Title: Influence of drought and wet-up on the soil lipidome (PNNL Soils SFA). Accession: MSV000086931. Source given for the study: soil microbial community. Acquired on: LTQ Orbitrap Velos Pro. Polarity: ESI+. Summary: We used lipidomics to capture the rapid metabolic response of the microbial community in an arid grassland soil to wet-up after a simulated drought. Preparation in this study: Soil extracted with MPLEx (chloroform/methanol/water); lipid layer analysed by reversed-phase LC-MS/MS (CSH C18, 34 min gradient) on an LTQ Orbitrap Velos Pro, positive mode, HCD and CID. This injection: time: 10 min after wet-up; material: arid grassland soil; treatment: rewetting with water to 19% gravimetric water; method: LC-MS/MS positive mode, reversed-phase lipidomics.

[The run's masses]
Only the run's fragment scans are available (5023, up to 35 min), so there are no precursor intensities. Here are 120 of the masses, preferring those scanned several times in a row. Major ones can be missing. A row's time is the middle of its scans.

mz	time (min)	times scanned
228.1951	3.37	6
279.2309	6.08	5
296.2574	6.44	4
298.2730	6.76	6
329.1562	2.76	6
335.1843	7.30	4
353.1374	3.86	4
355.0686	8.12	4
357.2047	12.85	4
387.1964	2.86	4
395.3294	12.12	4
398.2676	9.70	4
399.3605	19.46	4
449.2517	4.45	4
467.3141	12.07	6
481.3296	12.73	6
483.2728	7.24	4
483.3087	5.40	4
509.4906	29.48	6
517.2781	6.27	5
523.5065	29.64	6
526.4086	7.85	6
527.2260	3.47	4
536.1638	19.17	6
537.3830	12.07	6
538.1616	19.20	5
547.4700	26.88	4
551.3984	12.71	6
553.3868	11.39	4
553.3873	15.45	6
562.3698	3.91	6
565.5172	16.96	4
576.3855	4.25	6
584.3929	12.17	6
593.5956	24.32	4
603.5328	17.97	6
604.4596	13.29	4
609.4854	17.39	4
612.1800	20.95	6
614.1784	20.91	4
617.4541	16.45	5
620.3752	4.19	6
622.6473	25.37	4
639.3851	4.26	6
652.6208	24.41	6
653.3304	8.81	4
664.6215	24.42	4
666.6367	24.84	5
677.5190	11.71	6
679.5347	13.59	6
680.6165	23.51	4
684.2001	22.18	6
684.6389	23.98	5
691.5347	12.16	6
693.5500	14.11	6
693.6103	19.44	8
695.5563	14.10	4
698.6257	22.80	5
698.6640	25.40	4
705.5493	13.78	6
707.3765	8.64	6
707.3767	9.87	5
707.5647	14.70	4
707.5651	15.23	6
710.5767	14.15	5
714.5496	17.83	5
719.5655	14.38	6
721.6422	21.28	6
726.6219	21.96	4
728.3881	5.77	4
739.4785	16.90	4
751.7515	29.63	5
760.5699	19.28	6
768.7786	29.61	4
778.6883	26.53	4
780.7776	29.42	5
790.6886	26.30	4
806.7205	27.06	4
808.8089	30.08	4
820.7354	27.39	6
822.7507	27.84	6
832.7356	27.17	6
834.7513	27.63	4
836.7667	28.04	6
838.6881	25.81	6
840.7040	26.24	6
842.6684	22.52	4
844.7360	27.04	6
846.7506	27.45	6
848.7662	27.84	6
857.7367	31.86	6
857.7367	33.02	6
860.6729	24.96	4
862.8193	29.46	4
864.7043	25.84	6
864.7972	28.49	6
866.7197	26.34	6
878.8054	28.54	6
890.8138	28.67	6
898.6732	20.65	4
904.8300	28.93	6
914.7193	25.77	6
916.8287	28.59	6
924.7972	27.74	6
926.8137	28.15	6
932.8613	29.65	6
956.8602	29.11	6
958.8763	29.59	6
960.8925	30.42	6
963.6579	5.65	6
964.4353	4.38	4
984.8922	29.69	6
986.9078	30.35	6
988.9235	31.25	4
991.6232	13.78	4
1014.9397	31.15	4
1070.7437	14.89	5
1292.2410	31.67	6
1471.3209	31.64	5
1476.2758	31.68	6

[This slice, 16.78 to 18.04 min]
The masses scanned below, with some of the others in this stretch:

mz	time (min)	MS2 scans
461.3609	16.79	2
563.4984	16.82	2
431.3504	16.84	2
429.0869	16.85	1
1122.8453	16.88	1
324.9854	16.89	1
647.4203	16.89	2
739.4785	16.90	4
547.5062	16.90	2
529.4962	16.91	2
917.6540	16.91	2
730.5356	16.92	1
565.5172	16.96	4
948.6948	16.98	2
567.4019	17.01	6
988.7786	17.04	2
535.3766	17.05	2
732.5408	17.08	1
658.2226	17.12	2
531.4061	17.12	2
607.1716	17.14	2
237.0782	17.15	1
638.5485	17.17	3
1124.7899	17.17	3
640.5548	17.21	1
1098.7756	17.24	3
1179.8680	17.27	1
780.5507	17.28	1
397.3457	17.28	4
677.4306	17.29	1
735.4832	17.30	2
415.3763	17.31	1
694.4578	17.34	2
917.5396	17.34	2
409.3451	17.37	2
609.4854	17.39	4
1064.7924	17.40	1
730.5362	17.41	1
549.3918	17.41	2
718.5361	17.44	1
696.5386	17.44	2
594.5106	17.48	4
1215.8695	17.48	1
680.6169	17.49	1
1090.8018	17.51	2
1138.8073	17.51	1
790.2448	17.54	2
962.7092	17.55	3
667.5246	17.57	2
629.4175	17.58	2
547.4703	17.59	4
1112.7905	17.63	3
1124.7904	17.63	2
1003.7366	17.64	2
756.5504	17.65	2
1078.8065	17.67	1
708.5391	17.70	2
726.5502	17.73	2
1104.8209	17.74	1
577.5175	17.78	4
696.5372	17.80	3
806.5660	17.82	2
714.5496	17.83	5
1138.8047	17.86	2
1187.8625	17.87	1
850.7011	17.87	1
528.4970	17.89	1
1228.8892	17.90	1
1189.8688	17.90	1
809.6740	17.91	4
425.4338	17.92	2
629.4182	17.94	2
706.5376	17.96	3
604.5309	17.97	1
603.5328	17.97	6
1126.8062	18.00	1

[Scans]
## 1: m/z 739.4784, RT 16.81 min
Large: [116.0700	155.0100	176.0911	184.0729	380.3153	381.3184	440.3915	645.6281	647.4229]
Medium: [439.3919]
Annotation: Small ions: 116.0700 C5H10NO2+. Formula: undetermined. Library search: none.

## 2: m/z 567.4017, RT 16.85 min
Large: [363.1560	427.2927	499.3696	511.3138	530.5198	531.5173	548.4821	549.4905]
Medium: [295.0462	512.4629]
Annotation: Ion formula C36H55O5+; adduct and structure open. This scan alone may not settle the call. Much of the strong signal is not assigned to this ion.

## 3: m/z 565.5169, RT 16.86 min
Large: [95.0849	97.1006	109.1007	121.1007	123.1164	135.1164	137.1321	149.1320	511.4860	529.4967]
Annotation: Ion formula C36H69O4+; adduct and structure open. Confidence 1.00. Likely class: Fatty Acyls.
Fragment ions: 95.0849: C7H11+; 97.1006: C7H13+; 109.1007: C8H13+; 121.1007: C9H13+; 123.1164: C9H15+; 135.1164: C10H15+; 137.1321: C10H17+; 149.1320: C11H17+; 511.4860: C36H63O+; 529.4967: C36H65O2+

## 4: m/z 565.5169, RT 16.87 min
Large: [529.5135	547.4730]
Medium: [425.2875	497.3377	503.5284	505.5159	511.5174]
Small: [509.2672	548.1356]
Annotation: Best ion formula, uncertain: C36H69O4+. Much of the strong signal is not assigned to this ion.

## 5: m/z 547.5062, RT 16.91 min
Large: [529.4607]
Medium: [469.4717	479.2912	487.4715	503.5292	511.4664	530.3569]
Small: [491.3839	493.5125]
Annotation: Best ion formula, uncertain: C36H67O3+. This scan alone may not settle the call. Much of the strong signal is not assigned to this ion.

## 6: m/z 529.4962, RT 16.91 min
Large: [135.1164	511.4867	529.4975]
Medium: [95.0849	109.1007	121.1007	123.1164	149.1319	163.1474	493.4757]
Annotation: Best ion formula, uncertain: C36H65O2+. Confidence 0.78.
Fragment ions: 95.0849: C7H11+; 109.1007: C8H13+; 121.1007: C9H13+; 123.1164: C9H15+; 135.1164: C10H15+; 149.1319: C11H17+; 163.1474: C12H19+; 493.4757: C36H61+; 511.4867: C36H63O+; 529.4975: C36H65O2+ (precursor)

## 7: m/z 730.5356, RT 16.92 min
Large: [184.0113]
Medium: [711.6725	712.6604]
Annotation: Best ion formula, uncertain: C40H77NO8P+. This scan alone may not settle the call. Much of the strong signal is not assigned to this ion.

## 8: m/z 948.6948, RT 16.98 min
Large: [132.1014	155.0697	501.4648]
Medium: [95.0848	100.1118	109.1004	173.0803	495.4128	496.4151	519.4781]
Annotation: Small ions: 155.0697 C8H11O3+, 132.1014 C6H14NO2+, 109.1004 C8H13+, 100.1118 C6H14N+, 95.0848 C7H11+. Formula: undetermined. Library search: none.

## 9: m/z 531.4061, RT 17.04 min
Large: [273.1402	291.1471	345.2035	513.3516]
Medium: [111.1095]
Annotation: Best ion formula, uncertain: C30H59O5S+. This scan alone may not settle the call. Much of the strong signal is not assigned to this ion.

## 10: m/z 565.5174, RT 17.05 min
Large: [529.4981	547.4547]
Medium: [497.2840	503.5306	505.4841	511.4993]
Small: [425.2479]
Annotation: Best ion formula, uncertain: C36H69O4+. Much of the strong signal is not assigned to this ion.

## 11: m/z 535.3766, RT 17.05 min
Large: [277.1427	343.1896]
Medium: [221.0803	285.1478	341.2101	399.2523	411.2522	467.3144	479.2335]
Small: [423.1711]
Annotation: Best ion formula, uncertain: C35H51O4+. Confidence 0.76. Likely class: Prenol lipids.
Fragment ions: 221.0803: C12H13O4+; 277.1427: C16H21O4+; 285.1478: C18H21O3+; 341.2101: C22H29O3+; 343.1896: C21H27O4+; 399.2523: C25H35O4+; 411.2522: C26H35O4+; 467.3144: C30H43O4+

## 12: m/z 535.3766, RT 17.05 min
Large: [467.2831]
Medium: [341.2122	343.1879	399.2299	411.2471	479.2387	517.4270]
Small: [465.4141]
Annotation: Best ion formula, uncertain: C35H51O4+. This scan alone may not settle the call. Much of the strong signal is not assigned to this ion.

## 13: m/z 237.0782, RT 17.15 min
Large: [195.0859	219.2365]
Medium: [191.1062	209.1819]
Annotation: Best ion formula, uncertain: C12H14ClN2O+. This scan alone may not settle the call. Much of the strong signal is not assigned to this ion.

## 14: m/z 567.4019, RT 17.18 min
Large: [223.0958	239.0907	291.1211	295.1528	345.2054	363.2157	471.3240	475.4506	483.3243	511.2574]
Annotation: C36H55O5+; most likely C36H54O5 as [M+H]+. No structure assigned. Confidence 0.88. Likely class: Prenol lipids.
Fragment ions: 223.0958: C12H15O4+; 239.0907: C12H15O5+; 291.1211: C16H19O5+; 295.1528: C16H23O5+; 345.2054: C21H29O4+; 363.2157: C21H31O5+; 471.3240: C33H43O2+; 483.3243: C34H43O2+

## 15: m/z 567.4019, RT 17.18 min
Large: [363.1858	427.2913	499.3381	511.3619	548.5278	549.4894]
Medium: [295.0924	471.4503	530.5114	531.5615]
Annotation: Best ion formula, uncertain: C36H55O5+. Much of the strong signal is not assigned to this ion.

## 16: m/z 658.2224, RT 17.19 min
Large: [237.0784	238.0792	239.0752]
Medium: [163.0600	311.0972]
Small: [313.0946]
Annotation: Ranked ion formulas (unconfirmed): C31H36N3O13+, score 0.08. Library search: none.

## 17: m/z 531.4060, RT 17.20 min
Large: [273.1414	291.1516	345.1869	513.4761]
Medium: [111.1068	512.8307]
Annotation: Best ion formula, uncertain: C30H59O5S+. This scan alone may not settle the call. Much of the strong signal is not assigned to this ion.

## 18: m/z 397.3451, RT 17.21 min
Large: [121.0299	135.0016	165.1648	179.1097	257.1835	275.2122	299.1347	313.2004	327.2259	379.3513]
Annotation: Ion formula C28H45O+; adduct and structure open. This scan alone may not settle the call. Much of the strong signal is not assigned to this ion.

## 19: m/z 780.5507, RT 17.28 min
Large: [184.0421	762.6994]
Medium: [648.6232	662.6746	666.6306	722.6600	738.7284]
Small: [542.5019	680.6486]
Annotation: Best ion formula, uncertain: C44H79NO8P+. Confidence 0.74. Likely class: Glycerophospholipids.

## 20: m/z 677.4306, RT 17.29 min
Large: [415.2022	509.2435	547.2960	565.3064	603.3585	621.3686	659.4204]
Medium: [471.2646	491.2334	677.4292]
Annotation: Best ion formula, uncertain: C42H62O5P+. Confidence 0.51.
Fragment ions: 415.2022: C24H32O4P+; 471.2646: C28H40O4P+; 491.2334: C30H36O4P+; 509.2435: C30H38O5P+; 547.2960: C34H44O4P+; 565.3064: C34H46O5P+; 603.3585: C38H52O4P+; 621.3686: C38H54O5P+; 659.4204: C42H60O4P+; 677.4292: C42H62O5P+ (precursor)

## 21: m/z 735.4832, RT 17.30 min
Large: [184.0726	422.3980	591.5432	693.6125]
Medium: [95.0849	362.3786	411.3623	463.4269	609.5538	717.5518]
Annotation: Small ions: 95.0849 C7H11+. Formula: undetermined. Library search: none.

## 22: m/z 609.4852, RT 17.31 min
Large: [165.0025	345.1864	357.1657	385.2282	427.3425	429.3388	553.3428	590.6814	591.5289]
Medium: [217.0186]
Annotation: Best ion formula, uncertain: C40H65O4+. Much of the strong signal is not assigned to this ion.

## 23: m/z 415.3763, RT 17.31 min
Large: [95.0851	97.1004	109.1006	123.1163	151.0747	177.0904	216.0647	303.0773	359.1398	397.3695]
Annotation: C25H51O4+; most likely C25H50O4 as [M+H]+. No structure assigned.

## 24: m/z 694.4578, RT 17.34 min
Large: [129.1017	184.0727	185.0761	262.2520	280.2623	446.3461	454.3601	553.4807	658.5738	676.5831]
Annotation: Small ions: 129.1017 C6H13N2O+. Formula: undetermined. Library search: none.

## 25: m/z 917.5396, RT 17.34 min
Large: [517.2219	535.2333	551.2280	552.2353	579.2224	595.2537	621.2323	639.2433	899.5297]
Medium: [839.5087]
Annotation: Losses from the precursor: H2O to 899.5297. Formula: undetermined. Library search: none.

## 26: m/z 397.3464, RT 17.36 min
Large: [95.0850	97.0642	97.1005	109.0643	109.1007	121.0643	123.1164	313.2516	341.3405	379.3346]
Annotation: Ion formula C28H45O+; adduct and structure open. This scan alone may not settle the call. Confidence 0.92.
Structure candidates for C28H44O [M+H]+, most likely first: CCC(CCC(C)C1CCC2C1CCC1C2CCC2=CC(=O)C=CC21C)C(C)C 7%; CC(C)C(C)CCC(C)C1CCC2C3CCC4=CC(=O)C=CC4(C)C3CCC12C (in silico) 7%; other 86%
Fragment ions: 95.0850: C7H11+; 97.0642: C6H9O+; 97.1005: C7H13+; 109.0643: C7H9O+; 109.1007: C8H13+; 121.0643: C8H9O+; 123.1164: C9H15+; 313.2516: C22H33O+; 379.3346: C28H43+

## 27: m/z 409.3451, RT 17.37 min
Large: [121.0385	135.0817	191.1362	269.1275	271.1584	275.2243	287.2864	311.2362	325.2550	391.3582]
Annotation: Ion formula C29H45O+; adduct and structure open. This scan alone may not settle the call. Much of the strong signal is not assigned to this ion.

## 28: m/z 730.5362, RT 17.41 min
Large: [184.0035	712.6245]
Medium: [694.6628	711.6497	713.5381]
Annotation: Best ion formula, uncertain: C40H77NO8P+. This scan alone may not settle the call.

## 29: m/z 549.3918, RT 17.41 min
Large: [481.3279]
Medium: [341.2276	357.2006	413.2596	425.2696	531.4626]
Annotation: Best ion formula, uncertain: C36H53O4+. Confidence 0.78. Likely class: Prenol lipids. This scan alone may not settle the call.
Fragment ions: 481.3279: C31H45O4+

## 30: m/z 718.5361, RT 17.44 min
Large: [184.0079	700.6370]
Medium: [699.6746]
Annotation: Best ion formula, uncertain: C39H77NO8P+. This scan alone may not settle the call.

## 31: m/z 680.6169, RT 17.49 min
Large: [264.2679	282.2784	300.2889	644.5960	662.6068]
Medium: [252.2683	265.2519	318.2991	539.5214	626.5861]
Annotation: Probably Cer 42:2;O4, C42H81NO5, as [M+H]+. Confidence 0.78.
Fragment ions: 252.2683: C17H34N+; 264.2679: C18H34N+; 265.2519: C18H33O+; 282.2784: C18H36NO+; 300.2889: C18H38NO2+; 318.2991: C18H40NO3+; 626.5861: C42H76NO2+; 644.5960: C42H78NO3+; 662.6068: C42H80NO4+

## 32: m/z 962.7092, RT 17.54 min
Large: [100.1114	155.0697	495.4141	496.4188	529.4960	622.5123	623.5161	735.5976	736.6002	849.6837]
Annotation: Small ions: 155.0697 C8H11O3+, 100.1114 C6H14N+. Formula: undetermined. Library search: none.

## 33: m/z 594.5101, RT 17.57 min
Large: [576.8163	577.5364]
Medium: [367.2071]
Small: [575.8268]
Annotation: Reads as inorganic or metal-containing ion. Confidence 0.65.

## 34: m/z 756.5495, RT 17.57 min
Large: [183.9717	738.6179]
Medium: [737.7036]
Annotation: Ion formula C42H79NO8P+; adduct and structure open. This scan alone may not settle the call. Much of the strong signal is not assigned to this ion.

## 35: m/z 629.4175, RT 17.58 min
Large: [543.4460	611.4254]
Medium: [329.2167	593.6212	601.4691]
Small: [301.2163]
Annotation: Ion formula C41H57O5+; adduct and structure open. This scan alone may not settle the call. Much of the strong signal is not assigned to this ion.

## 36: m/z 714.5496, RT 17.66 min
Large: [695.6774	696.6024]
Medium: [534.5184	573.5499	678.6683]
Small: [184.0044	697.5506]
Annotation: Best ion formula, uncertain: C40H76NO9+. This scan alone may not settle the call. Much of the strong signal is not assigned to this ion.

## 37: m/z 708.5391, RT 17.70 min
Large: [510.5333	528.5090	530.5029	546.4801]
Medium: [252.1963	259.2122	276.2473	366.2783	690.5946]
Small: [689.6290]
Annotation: Ion formula C41H74NO8+; adduct and structure open. This scan alone may not settle the call. Confidence 0.96.
Fragment ions: 366.2783: C25H36NO+; 530.5029: C36H66O2+•; 546.4801: C39H62O+•

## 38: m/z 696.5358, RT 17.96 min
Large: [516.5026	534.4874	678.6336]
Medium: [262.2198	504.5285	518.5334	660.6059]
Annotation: Reads as inorganic or metal-containing ion. This scan alone may not settle the call. Confidence 0.78.

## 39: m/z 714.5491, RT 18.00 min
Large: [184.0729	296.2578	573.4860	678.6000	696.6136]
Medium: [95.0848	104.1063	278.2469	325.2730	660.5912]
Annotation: Small ions: 104.1063 C5H14NO+, 95.0848 C7H11+. Formula: undetermined. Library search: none.

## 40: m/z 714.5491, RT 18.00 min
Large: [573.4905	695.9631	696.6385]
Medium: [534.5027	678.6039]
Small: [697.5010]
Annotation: Best ion formula, uncertain: C40H76NO9+. This scan alone may not settle the call. Much of the strong signal is not assigned to this ion.

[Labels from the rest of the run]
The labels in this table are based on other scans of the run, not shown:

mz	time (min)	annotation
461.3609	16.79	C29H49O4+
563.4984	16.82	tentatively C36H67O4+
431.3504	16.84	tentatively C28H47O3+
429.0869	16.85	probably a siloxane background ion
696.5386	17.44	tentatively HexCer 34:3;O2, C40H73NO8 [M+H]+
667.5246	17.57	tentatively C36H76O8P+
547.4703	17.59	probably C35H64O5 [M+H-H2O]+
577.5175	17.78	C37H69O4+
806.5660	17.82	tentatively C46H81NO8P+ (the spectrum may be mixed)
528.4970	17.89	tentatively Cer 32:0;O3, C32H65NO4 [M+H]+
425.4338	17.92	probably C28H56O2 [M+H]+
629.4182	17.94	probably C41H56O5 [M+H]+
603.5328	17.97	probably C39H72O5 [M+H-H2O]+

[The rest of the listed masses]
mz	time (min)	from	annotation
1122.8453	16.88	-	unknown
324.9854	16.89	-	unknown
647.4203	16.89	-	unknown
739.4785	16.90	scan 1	unknown
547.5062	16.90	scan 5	tentatively C36H67O3+ (the spectrum may be mixed)
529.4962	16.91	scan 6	tentatively C36H65O2+
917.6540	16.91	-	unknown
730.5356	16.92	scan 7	tentatively C40H77NO8P+ (the spectrum may be mixed)
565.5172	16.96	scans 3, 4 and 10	C36H69O4+
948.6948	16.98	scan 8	unknown
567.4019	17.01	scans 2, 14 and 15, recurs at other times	probably C36H54O5 [M+H]+ (perhaps background, or a peak's tail)
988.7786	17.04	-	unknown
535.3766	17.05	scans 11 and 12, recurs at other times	tentatively C35H51O4+ (perhaps background, or a peak's tail)
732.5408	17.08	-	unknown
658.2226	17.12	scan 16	unknown
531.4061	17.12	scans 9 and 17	tentatively C30H59O5S+ (the spectrum may be mixed)
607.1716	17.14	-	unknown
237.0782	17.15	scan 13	tentatively C12H14ClN2O+ (the spectrum may be mixed)
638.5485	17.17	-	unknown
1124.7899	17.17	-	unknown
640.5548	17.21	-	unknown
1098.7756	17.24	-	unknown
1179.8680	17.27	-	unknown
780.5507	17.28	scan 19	tentatively C44H79NO8P+
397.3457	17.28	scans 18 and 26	probably C28H45O+ (the spectrum may be mixed)
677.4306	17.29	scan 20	tentatively C42H62O5P+
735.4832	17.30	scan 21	unknown
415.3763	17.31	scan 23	probably C25H50O4 [M+H]+
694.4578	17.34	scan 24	unknown
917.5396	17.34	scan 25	unknown
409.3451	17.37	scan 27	probably C29H45O+ (the spectrum may be mixed)
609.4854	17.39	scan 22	tentatively C40H65O4+ (the spectrum may be mixed)
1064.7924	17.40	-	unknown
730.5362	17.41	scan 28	tentatively C40H77NO8P+
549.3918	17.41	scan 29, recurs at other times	tentatively C36H53O4+ (perhaps background, or a peak's tail)
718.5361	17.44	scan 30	tentatively C39H77NO8P+
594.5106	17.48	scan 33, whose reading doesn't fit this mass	unknown
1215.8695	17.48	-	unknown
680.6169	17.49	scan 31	likely Cer 42:2;O4, C42H81NO5 [M+H]+
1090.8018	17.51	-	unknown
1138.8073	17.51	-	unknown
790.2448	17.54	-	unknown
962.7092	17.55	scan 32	unknown
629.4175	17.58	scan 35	probably C41H57O5+ (the spectrum may be mixed)
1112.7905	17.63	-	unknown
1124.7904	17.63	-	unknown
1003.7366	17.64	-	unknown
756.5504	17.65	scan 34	probably C42H79NO8P+ (the spectrum may be mixed)
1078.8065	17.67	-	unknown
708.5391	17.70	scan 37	probably C41H74NO8+
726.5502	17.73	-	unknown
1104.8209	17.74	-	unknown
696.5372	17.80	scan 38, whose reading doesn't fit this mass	unknown
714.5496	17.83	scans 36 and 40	tentatively C40H76NO9+ (the spectrum may be mixed)
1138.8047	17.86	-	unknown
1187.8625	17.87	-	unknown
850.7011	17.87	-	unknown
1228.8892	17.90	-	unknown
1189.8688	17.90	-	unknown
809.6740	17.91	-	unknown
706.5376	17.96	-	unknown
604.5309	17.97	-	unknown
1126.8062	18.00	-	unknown